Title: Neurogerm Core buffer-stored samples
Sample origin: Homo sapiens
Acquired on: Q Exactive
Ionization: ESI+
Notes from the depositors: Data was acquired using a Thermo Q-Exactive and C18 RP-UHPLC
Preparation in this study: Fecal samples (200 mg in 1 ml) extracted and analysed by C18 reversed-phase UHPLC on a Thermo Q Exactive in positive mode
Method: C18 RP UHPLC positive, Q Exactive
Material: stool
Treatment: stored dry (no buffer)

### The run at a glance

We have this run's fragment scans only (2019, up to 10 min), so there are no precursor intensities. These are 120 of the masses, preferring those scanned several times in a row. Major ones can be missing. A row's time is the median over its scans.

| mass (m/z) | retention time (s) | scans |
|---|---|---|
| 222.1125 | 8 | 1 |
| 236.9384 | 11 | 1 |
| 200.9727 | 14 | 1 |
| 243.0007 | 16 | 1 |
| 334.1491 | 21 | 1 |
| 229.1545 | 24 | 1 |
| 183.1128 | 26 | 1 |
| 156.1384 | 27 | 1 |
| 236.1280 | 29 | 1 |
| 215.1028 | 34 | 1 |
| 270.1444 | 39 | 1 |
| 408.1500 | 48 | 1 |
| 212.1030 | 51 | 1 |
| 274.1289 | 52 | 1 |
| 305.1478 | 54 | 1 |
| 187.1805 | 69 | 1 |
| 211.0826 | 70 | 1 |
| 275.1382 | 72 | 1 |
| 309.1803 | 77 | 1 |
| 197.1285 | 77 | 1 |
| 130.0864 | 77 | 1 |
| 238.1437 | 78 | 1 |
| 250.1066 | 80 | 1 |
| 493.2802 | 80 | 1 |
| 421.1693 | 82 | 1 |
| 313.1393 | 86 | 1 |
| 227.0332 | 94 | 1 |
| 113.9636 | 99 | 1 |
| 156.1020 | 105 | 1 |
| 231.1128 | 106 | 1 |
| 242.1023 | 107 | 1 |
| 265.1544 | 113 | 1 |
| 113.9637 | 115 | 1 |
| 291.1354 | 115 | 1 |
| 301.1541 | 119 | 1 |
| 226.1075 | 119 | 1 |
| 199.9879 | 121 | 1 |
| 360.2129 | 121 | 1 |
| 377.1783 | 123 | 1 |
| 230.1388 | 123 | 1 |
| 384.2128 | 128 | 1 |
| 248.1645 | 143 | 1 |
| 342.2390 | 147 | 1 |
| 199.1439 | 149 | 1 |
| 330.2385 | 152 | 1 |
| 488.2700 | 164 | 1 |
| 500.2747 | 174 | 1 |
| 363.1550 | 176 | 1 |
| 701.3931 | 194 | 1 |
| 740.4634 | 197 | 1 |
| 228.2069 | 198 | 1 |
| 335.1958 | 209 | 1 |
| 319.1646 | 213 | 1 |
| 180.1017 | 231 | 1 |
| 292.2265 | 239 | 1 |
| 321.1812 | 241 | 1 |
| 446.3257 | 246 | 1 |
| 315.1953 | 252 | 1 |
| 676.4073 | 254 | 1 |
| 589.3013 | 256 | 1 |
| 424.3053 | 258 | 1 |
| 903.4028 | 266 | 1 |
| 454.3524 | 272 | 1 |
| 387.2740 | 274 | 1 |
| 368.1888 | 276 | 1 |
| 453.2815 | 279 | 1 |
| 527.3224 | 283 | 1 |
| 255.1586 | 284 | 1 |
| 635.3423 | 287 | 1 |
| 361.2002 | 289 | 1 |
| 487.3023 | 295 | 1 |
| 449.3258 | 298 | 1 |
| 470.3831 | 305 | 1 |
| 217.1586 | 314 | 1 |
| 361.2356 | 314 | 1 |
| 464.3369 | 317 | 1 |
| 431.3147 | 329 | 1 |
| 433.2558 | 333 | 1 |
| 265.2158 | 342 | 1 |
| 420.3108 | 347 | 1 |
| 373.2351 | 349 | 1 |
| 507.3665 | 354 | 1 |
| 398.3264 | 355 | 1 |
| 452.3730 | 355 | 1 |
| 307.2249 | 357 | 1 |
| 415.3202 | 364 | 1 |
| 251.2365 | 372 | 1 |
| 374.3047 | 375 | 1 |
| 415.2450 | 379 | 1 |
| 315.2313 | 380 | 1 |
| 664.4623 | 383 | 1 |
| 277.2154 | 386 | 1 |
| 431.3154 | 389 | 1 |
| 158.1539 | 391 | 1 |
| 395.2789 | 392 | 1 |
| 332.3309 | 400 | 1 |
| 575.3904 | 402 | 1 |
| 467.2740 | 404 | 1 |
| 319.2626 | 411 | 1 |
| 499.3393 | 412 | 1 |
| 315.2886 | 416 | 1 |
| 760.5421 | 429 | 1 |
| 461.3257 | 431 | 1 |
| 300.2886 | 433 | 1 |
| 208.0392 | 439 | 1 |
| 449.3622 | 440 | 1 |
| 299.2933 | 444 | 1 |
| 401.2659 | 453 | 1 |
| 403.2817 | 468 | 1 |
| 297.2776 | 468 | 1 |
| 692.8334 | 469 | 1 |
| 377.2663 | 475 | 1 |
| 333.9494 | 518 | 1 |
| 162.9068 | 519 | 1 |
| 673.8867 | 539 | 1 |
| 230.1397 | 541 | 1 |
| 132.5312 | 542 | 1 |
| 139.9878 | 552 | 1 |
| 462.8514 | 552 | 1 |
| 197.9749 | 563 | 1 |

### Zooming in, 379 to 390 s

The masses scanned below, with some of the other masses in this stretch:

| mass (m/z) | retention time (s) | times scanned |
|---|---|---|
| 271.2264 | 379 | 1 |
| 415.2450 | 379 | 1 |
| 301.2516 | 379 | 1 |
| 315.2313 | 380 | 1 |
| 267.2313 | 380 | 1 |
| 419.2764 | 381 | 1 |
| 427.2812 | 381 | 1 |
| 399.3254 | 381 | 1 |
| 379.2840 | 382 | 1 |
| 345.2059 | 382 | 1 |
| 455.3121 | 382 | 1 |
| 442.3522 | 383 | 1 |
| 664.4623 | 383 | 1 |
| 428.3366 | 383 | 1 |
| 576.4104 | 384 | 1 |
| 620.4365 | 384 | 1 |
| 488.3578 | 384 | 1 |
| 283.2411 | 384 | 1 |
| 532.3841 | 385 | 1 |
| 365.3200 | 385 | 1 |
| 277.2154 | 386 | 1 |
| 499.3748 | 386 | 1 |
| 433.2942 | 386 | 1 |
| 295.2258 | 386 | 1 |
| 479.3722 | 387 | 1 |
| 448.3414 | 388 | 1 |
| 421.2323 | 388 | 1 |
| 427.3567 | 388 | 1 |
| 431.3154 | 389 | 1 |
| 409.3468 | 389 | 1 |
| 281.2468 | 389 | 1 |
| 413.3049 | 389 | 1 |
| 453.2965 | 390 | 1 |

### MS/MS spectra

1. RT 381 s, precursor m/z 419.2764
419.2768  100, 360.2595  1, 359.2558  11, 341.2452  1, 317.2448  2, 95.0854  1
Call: C23H40NaO5+; most likely C23H40O5 as [M+Na]+. No structure assigned.
Candidates for C23H40O5 [M+Na]+, with the chance of each: CCCCCC=CCC=CCCCCCCCC(=O)C(O)C(O)COC(C)=O 0.04; C=CCCCCCCCC(OC(C)=O)C1CC(OC(C)=O)C(CCCCC)O1 0.03; CC(=O)OCC(O)CC(=O)CCCCCCCC=CCC=CCCCCCO (in silico) 0.03; other 0.90
Fragment ions: 419.2768 precursor; 359.2558 C21H36NaO3+ (loss of C2H4O2); 341.2452 C21H34NaO2+ (loss of C2H6O3); 317.2448 C19H34NaO2+ (loss of C4H6O3); 95.0854 C7H11+

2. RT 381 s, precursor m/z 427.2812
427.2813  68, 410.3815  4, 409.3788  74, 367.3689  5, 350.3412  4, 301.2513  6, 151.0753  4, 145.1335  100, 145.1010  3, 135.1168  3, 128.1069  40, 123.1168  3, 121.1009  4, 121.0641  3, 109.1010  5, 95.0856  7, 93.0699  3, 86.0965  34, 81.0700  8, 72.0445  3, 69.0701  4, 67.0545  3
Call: Small ions: 109.1010 C8H13+, 95.0856 C7H11+, 86.0965 C5H12N+, 81.0700 C6H9+. Formula: undetermined. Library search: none.

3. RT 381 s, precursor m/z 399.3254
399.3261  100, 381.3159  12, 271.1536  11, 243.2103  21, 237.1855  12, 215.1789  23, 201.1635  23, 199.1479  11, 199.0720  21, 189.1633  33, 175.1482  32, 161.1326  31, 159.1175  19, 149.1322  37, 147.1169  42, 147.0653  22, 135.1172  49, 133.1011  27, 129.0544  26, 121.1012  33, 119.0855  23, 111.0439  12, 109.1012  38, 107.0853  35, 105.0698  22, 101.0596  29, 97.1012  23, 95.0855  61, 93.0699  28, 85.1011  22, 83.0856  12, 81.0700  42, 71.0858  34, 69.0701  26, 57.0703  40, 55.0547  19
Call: Composition C27H43O2+; not identified further. Likely class: Steroids and steroid derivatives.
Fragment ions: 399.3261 precursor; 381.3159 C27H41O+ (loss of H2O); 243.2103 C18H27+ (loss of C9H16O2); 237.1855 C15H25O2+ (loss of C12H18); 215.1789 C16H23+ (loss of C11H20O2); 201.1635 C15H21+ (loss of C12H22O2); 199.1479 C15H19+; 189.1633 C14H21+; 175.1482 C13H19+; 161.1326 C12H17+; 159.1175 C12H15+; 149.1322 C11H17+; 147.1169 C11H15+; 135.1172 C10H15+; 133.1011 C10H13+; 121.1012 C9H13+; 119.0855 C9H11+; 111.0439 C6H7O2+; 109.1012 C8H13+; 107.0853 C8H11+; 105.0698 C8H9+; 101.0596 C5H9O2+; 97.1012 C7H13+; 95.0855 C7H11+; 93.0699 C7H9+; 85.1011 C6H13+; 83.0856 C6H11+; 81.0700 C6H9+; 71.0858 C5H11+; 69.0701 C5H9+; 57.0703 C4H9+; 55.0547 C4H7+

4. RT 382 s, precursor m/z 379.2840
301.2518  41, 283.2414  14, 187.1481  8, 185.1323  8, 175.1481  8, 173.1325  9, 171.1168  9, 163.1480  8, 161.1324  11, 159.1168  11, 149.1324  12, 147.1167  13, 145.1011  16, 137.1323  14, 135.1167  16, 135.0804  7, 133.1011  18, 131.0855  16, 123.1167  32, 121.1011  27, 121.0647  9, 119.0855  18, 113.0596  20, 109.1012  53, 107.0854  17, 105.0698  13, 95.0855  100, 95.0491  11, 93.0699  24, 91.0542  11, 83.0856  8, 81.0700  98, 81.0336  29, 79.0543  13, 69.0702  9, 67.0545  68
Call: C23H39O4+; most likely C23H38O4 as [M+H]+. No structure assigned.
Candidates for C23H38O4 [M+H]+, with the chance of each: Persenone A, CCCCCC=CCC=CCCCCCC=CC(=O)CC(O)COC(C)=O 0.12; other 0.88
Fragment ions: 301.2518 C21H33O+ (loss of C2H6O3); 283.2414 C21H31+; 187.1481 C14H19+ (loss of C9H20O4); 185.1323 C14H17+; 175.1481 C13H19+; 173.1325 C13H17+; 171.1168 C13H15+; 163.1480 C12H19+; 161.1324 C12H17+; 159.1168 C12H15+; 149.1324 C11H17+; 147.1167 C11H15+; 145.1011 C11H13+; 137.1323 C10H17+; 135.1167 C10H15+; 135.0804 C9H11O+; 133.1011 C10H13+; 131.0855 C10H11+; 123.1167 C9H15+; 121.1011 C9H13+; 121.0647 C8H9O+; 119.0855 C9H11+; 113.0596 C6H9O2+; 109.1012 C8H13+; 107.0854 C8H11+; 105.0698 C8H9+; 95.0855 C7H11+; 95.0491 C6H7O+; 93.0699 C7H9+; 91.0542 C7H7+; 83.0856 C6H11+; 81.0700 C6H9+; 81.0336 C5H5O+; 79.0543 C6H7+; 69.0702 C5H9+; 67.0545 C5H7+

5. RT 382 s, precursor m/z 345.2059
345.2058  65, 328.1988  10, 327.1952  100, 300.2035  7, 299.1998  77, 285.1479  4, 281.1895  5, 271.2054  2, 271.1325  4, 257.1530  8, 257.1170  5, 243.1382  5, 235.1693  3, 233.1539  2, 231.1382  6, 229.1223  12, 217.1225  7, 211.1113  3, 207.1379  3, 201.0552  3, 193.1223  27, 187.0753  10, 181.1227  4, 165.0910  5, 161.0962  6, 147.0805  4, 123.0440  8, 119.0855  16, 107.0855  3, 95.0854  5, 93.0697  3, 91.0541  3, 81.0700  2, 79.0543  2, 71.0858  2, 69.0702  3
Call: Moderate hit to 11-Nor-9-carboxy-.DELTA.9-THC, CCCCCc1cc(O)c2c(c1)OC(C)(C)C1CCC(C(=O)O)=CC21; C21H28O4 as [M+H]+. The formula is firmer than the structure. Compound class: Organoheterocyclic compounds / Benzopyrans.
Fragment ions: 345.2058 precursor; 327.1952 C21H27O3+ (loss of H2O); 299.1998 C20H27O2+ (loss of CH2O2); 257.1530 C17H21O2+ (loss of C4H8O2); 257.1170 C16H17O3+ (loss of C5H12O); 231.1382 C15H19O2+ (loss of C6H10O2); 229.1223 C15H17O2+ (loss of C6H12O2); 217.1225 C14H17O2+ (loss of C7H12O2); 193.1223 C12H17O2+ (loss of C9H12O2); 187.0753 C12H11O2+ (loss of C9H18O2); 165.0910 C10H13O2+ (loss of C11H16O2); 161.0962 C11H13O+ (loss of C10H16O3); 147.0805 C10H11O+ (loss of C11H18O3); 123.0440 C7H7O2+; 119.0855 C9H11+; 95.0854 C7H11+; 69.0702 C5H9+

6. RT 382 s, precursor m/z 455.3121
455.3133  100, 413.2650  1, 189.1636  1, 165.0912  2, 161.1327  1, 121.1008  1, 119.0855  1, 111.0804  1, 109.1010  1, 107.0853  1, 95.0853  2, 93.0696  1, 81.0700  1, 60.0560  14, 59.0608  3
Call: Best ion formula, uncertain: C27H44NaO4+. This ion alone may not settle the call.
Fragment ions: 455.3133 precursor; 413.2650 C24H38NaO4+ (loss of C3H6); 189.1636 C14H21+; 165.0912 C10H13O2+; 161.1327 C12H17+; 121.1008 C9H13+; 119.0855 C9H11+; 111.0804 C7H11O+; 109.1010 C8H13+; 107.0853 C8H11+; 95.0853 C7H11+; 93.0696 C7H9+; 81.0700 C6H9+

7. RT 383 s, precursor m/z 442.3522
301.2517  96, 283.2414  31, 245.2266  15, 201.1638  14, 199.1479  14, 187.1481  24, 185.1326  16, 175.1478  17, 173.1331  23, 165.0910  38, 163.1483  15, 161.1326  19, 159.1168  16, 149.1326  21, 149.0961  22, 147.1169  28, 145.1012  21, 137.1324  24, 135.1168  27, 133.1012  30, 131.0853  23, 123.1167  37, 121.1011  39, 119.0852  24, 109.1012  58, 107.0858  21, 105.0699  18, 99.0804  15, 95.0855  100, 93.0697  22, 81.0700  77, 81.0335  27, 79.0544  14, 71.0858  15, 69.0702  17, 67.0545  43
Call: Best ion formula, uncertain: C25H48NO5+.
Fragment ions: 201.1638 C15H21+; 199.1479 C15H19+; 187.1481 C14H19+; 185.1326 C14H17+; 175.1478 C13H19+; 173.1331 C13H17+; 165.0910 C10H13O2+; 163.1483 C12H19+; 161.1326 C12H17+; 159.1168 C12H15+; 149.1326 C11H17+; 149.0961 C10H13O+; 147.1169 C11H15+; 145.1012 C11H13+; 137.1324 C10H17+; 135.1168 C10H15+; 133.1012 C10H13+; 131.0853 C10H11+; 123.1167 C9H15+; 121.1011 C9H13+; 119.0852 C9H11+; 109.1012 C8H13+; 107.0858 C8H11+; 105.0699 C8H9+; 99.0804 C6H11O+; 95.0855 C7H11+; 93.0697 C7H9+; 81.0700 C6H9+; 81.0335 C5H5O+; 79.0544 C6H7+; 71.0858 C5H11+; 69.0702 C5H9+; 67.0545 C5H7+

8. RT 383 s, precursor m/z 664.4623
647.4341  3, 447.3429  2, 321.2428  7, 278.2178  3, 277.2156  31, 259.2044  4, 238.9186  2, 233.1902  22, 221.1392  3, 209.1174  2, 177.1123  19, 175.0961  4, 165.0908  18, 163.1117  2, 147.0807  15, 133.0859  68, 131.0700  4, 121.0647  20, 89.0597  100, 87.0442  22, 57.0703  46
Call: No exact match. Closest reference: Nonoxynol-9, CCCCCCCCCc1ccc(OCCOCCOCCOCCOCCOCCOCCOCCOCCO)cc1 ([M+NH4]+ 634.4525), shifted by +30.0106 (+CH2O). 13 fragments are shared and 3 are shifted. Formula C34H62O11, [M+NH4]+. The formula is firmer than the structure.
Fragment ions: 647.4341 C34H63O11+ (loss of NH3); 321.2428 C20H33O3+; 277.2156 C18H29O2+; 221.1392 C10H21O5+; 209.1174 C12H17O3+; 177.1123 C8H17O4+; 175.0961 C8H15O4+; 165.0908 C10H13O2+; 163.1117 C11H15O+; 147.0807 C10H11O+; 133.0859 C6H13O3+; 131.0700 C6H11O3+; 121.0647 C8H9O+; 89.0597 C4H9O2+; 87.0442 C4H7O2+; 57.0703 C4H9+

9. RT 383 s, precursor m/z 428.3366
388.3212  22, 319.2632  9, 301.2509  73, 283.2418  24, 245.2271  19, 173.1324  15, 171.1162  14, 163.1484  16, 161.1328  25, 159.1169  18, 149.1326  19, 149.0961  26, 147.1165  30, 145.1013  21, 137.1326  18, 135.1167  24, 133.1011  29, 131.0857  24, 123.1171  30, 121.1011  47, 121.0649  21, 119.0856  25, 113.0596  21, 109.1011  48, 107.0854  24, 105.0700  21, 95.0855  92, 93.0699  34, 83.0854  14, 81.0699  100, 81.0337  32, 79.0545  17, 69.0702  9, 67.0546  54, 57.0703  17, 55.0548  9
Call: C24H46NO5+; most likely C24H42O5 as [M+NH4]+. No structure assigned.
Fragment ions: 319.2632 C21H35O2+; 301.2509 C21H33O+; 283.2418 C21H31+; 173.1324 C13H17+; 171.1162 C13H15+; 163.1484 C12H19+; 161.1328 C12H17+; 159.1169 C12H15+; 149.1326 C11H17+; 149.0961 C10H13O+; 147.1165 C11H15+; 145.1013 C11H13+; 137.1326 C10H17+; 135.1167 C10H15+; 133.1011 C10H13+; 131.0857 C10H11+; 123.1171 C9H15+; 121.1011 C9H13+; 121.0649 C8H9O+; 119.0856 C9H11+; 113.0596 C6H9O2+; 109.1011 C8H13+; 107.0854 C8H11+; 105.0700 C8H9+; 95.0855 C7H11+; 93.0699 C7H9+; 83.0854 C6H11+; 81.0699 C6H9+; 81.0337 C5H5O+; 79.0545 C6H7+; 69.0702 C5H9+; 67.0546 C5H7+; 57.0703 C4H9+; 55.0548 C4H7+

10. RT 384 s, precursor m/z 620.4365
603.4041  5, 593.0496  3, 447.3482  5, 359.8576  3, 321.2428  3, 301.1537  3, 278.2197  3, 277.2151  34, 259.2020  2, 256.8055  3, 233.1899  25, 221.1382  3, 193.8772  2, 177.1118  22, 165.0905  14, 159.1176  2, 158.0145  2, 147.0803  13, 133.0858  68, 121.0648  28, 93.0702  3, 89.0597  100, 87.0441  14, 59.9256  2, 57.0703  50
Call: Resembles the [M+NH4]+ spectrum of Nonoxynol-9 (CCCCCCCCCc1ccc(OCCOCCOCCOCCOCCOCCOCCOCCOCCO)cc1, m/z 634.4525); the precursor differs by -CH2. (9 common, 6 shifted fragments) So [M+NH4]+ of C32H58O10. Likely change: one CH2 fewer (demethylated form or lower homolog). The scaffold is a hypothesis.
Fragment ions: 321.2428 C20H33O3+; 277.2151 C18H29O2+; 233.1899 C16H25O+; 221.1382 C10H21O5+; 177.1118 C8H17O4+; 165.0905 C10H13O2+; 147.0803 C10H11O+; 133.0858 C6H13O3+; 121.0648 C8H9O+; 93.0702 C7H9+; 89.0597 C4H9O2+; 87.0441 C4H7O2+; 57.0703 C4H9+

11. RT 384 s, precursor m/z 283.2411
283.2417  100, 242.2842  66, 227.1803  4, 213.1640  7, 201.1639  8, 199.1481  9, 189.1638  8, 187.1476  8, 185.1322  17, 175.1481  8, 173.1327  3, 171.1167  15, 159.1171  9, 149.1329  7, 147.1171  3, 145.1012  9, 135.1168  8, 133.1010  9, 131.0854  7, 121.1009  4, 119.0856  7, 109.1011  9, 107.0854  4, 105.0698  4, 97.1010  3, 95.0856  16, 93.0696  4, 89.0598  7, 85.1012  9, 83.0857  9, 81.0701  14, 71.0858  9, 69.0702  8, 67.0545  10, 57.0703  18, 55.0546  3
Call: Best ion formula, uncertain: C21H31+. This ion alone may not settle the call.
Fragment ions: 283.2417 precursor; 227.1803 C17H23+ (loss of C4H8); 213.1640 C16H21+ (loss of C5H10); 201.1639 C15H21+ (loss of C6H10); 199.1481 C15H19+ (loss of C6H12); 189.1638 C14H21+ (loss of C7H10); 187.1476 C14H19+ (loss of C7H12); 185.1322 C14H17+ (loss of C7H14); 175.1481 C13H19+ (loss of C8H12); 173.1327 C13H17+ (loss of C8H14); 171.1167 C13H15+ (loss of C8H16); 159.1171 C12H15+ (loss of C9H16); 149.1329 C11H17+ (loss of C10H14); 147.1171 C11H15+ (loss of C10H16); 145.1012 C11H13+ (loss of C10H18); 135.1168 C10H15+ (loss of C11H16); 133.1010 C10H13+ (loss of C11H18); 131.0854 C10H11+ (loss of C11H20); 121.1009 C9H13+ (loss of C12H18); 119.0856 C9H11+ (loss of C12H20); 109.1011 C8H13+ (loss of C13H18); 107.0854 C8H11+ (loss of C13H20); 105.0698 C8H9+ (loss of C13H22); 97.1010 C7H13+ (loss of C14H18); 95.0856 C7H11+ (loss of C14H20); 93.0696 C7H9+ (loss of C14H22); 85.1012 C6H13+ (loss of C15H18); 83.0857 C6H11+; 81.0701 C6H9+; 71.0858 C5H11+; 69.0702 C5H9+; 67.0545 C5H7+; 57.0703 C4H9+; 55.0546 C4H7+

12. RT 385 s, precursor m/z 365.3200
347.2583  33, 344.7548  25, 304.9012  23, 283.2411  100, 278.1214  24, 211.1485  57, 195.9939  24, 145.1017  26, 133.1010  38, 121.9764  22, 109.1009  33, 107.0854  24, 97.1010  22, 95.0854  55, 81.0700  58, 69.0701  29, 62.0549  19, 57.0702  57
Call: Best ion formula, uncertain: C27H41+.
Candidates for C27H44O2 [M+H-2H2O]+, with the chance of each: alfacalcidol, C=C1C(=CC=C2CCCC3(C)C2CCC3C(C)CCCC(C)C)CC(O)CC1O 0.36; Calcidiol, C=C1CCC(O)CC1=CC=C1CCCC2(C)C1CCC2C(C)CCCC(C)(C)O 0.08; other 0.56
Fragment ions: 283.2411 C21H31+ (loss of C6H10); 211.1485 C16H19+ (loss of C11H22); 145.1017 C11H13+; 133.1010 C10H13+; 109.1009 C8H13+; 107.0854 C8H11+; 97.1010 C7H13+; 95.0854 C7H11+; 81.0700 C6H9+; 69.0701 C5H9+; 57.0702 C4H9+

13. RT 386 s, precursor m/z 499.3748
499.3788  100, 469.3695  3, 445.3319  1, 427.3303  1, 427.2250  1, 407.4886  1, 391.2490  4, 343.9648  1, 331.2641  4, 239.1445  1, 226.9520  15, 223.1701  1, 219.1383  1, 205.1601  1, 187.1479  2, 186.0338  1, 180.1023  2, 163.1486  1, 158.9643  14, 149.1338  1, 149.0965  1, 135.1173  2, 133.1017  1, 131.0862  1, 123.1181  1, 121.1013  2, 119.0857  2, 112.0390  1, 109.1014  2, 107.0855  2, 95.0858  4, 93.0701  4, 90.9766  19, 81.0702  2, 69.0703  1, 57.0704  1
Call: Small ions: 163.1486 C12H19+, 135.1173 C10H15+, 133.1017 C10H13+, 131.0862 C10H11+, 121.1013 C9H13+, 119.0857 C9H11+, 109.1014 C8H13+, 107.0855 C8H11+, 95.0858 C7H11+, 93.0701 C7H9+, 81.0702 C6H9+, 69.0703 C5H9+, 57.0704 C4H9+. Formula: undetermined. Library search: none.

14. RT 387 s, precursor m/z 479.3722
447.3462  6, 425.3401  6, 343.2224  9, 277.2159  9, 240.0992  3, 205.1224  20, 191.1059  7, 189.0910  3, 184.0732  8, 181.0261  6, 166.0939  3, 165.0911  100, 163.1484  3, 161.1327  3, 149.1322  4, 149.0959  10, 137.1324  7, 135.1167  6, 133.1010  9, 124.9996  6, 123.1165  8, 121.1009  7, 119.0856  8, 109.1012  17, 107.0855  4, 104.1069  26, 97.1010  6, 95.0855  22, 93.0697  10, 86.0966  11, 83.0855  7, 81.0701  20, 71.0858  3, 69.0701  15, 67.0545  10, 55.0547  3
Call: Small ions: 137.1324 C10H17+, 135.1167 C10H15+, 133.1010 C10H13+, 123.1165 C9H15+, 121.1009 C9H13+, 119.0856 C9H11+, 109.1012 C8H13+, 104.1069 C5H14NO+, 97.1010 C7H13+, 95.0855 C7H11+, 93.0697 C7H9+, 86.0966 C5H12N+, 83.0855 C6H11+, 81.0701 C6H9+, 69.0701 C5H9+, 67.0545 C5H7+. Formula: undetermined. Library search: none.

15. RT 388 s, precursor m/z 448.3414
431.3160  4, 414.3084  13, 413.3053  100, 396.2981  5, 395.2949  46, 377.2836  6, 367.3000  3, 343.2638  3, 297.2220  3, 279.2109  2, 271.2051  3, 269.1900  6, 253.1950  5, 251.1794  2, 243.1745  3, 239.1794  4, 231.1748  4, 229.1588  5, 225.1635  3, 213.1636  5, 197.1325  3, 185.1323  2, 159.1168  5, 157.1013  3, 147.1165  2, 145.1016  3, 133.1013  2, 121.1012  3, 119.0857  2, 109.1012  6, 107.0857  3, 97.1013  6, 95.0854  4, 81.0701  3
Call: [M+NH4]+ of C27H42O4; a weak lead is CC(CCCC(C)C1CCC2C3C(O)CC4=CC(=O)CCC4(C)C3CCC12C)C(=O)O or something close to it. Likely class: Steroids and steroid derivatives.
Candidates for C27H42O4 [M+NH4]+, with the chance of each: CC(CCCC(C)C1CCC2C3C(O)CC4=CC(=O)CCC4(C)C3CCC12C)C(=O)O 0.27; other 0.73
Fragment ions: 413.3053 C27H41O3+ (loss of H2O + NH3); 395.2949 C27H39O2+ (loss of 2 H2O + NH3); 377.2836 C27H37O+; 229.1588 C16H21O+; 213.1636 C16H21+; 159.1168 C12H15+; 109.1012 C8H13+; 97.1013 C7H13+; 95.0854 C7H11+

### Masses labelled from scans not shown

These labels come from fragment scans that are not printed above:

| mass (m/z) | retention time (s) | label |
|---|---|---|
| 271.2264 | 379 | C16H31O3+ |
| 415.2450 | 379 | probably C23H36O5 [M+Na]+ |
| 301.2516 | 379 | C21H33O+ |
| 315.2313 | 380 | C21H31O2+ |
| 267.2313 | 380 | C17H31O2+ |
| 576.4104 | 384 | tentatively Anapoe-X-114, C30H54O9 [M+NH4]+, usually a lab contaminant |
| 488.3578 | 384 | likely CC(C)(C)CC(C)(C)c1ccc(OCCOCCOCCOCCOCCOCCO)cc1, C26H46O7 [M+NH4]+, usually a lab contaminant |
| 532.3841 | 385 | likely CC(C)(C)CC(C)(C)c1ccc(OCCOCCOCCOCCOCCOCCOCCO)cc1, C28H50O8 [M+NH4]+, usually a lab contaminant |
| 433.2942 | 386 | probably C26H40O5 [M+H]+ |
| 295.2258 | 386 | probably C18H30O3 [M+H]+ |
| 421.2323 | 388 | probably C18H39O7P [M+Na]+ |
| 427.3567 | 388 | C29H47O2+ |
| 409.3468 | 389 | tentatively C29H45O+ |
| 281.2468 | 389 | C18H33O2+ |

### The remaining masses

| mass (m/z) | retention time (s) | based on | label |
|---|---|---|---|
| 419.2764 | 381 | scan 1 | probably C23H40O5 [M+Na]+ |
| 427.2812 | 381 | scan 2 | no label |
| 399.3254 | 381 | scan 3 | C27H43O2+ |
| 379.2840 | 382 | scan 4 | probably C23H38O4 [M+H]+ |
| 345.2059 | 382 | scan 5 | tentatively 11-Nor-9-carboxy-.DELTA.9-THC or an isomer, C21H28O4 [M+H]+ |
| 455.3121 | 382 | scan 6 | tentatively C27H44NaO4+ |
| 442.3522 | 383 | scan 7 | tentatively C25H48NO5+ |
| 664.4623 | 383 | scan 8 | probably C34H62O11 [M+NH4]+, in a PEG-type series, so probably a contaminant |
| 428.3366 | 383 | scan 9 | probably C24H42O5 [M+NH4]+ |
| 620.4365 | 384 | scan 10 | probably C32H58O10 [M+NH4]+, in a PEG-type series, so probably a contaminant |
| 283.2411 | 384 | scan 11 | tentatively C21H31+ |
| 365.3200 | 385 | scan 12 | tentatively C27H41+ |
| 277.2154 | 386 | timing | probably [M+H-H2O]+ of the molecule that gives 295.2258 (C18H30O3) |
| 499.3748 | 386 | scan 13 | no label |
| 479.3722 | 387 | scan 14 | no label |
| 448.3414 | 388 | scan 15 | tentatively CC(CCCC(C)C1CCC2C3C(O)CC4=CC(=O)CCC4(C)C3CCC12C)C(=O)O or an isomer, C27H42O4 [M+NH4]+ |
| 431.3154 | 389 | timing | probably [M+H]+ of the molecule that gives 448.3414 (C27H42O4) |
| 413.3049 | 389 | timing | probably [M+H-H2O]+ of the molecule that gives 448.3414 (C27H42O4) |
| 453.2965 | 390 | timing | probably [M+Na]+ of the molecule that gives 448.3414 (C27H42O4) |

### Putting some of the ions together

- At 386 s, 2 masses probably come from one molecule, C18H30O3: 295.2258 [M+H]+ and 277.2154 [M+H-H2O]+.
- At 388 s, 4 masses probably come from one molecule, tentatively CC(CCCC(C)C1CCC2C3C(O)CC4=CC(=O)CCC4(C)C3CCC12C)C(=O)O or an isomer (C27H42O4): 448.3414 [M+NH4]+, 431.3154 [M+H]+, 453.2965 [M+Na]+ and 413.3049 [M+H-H2O]+.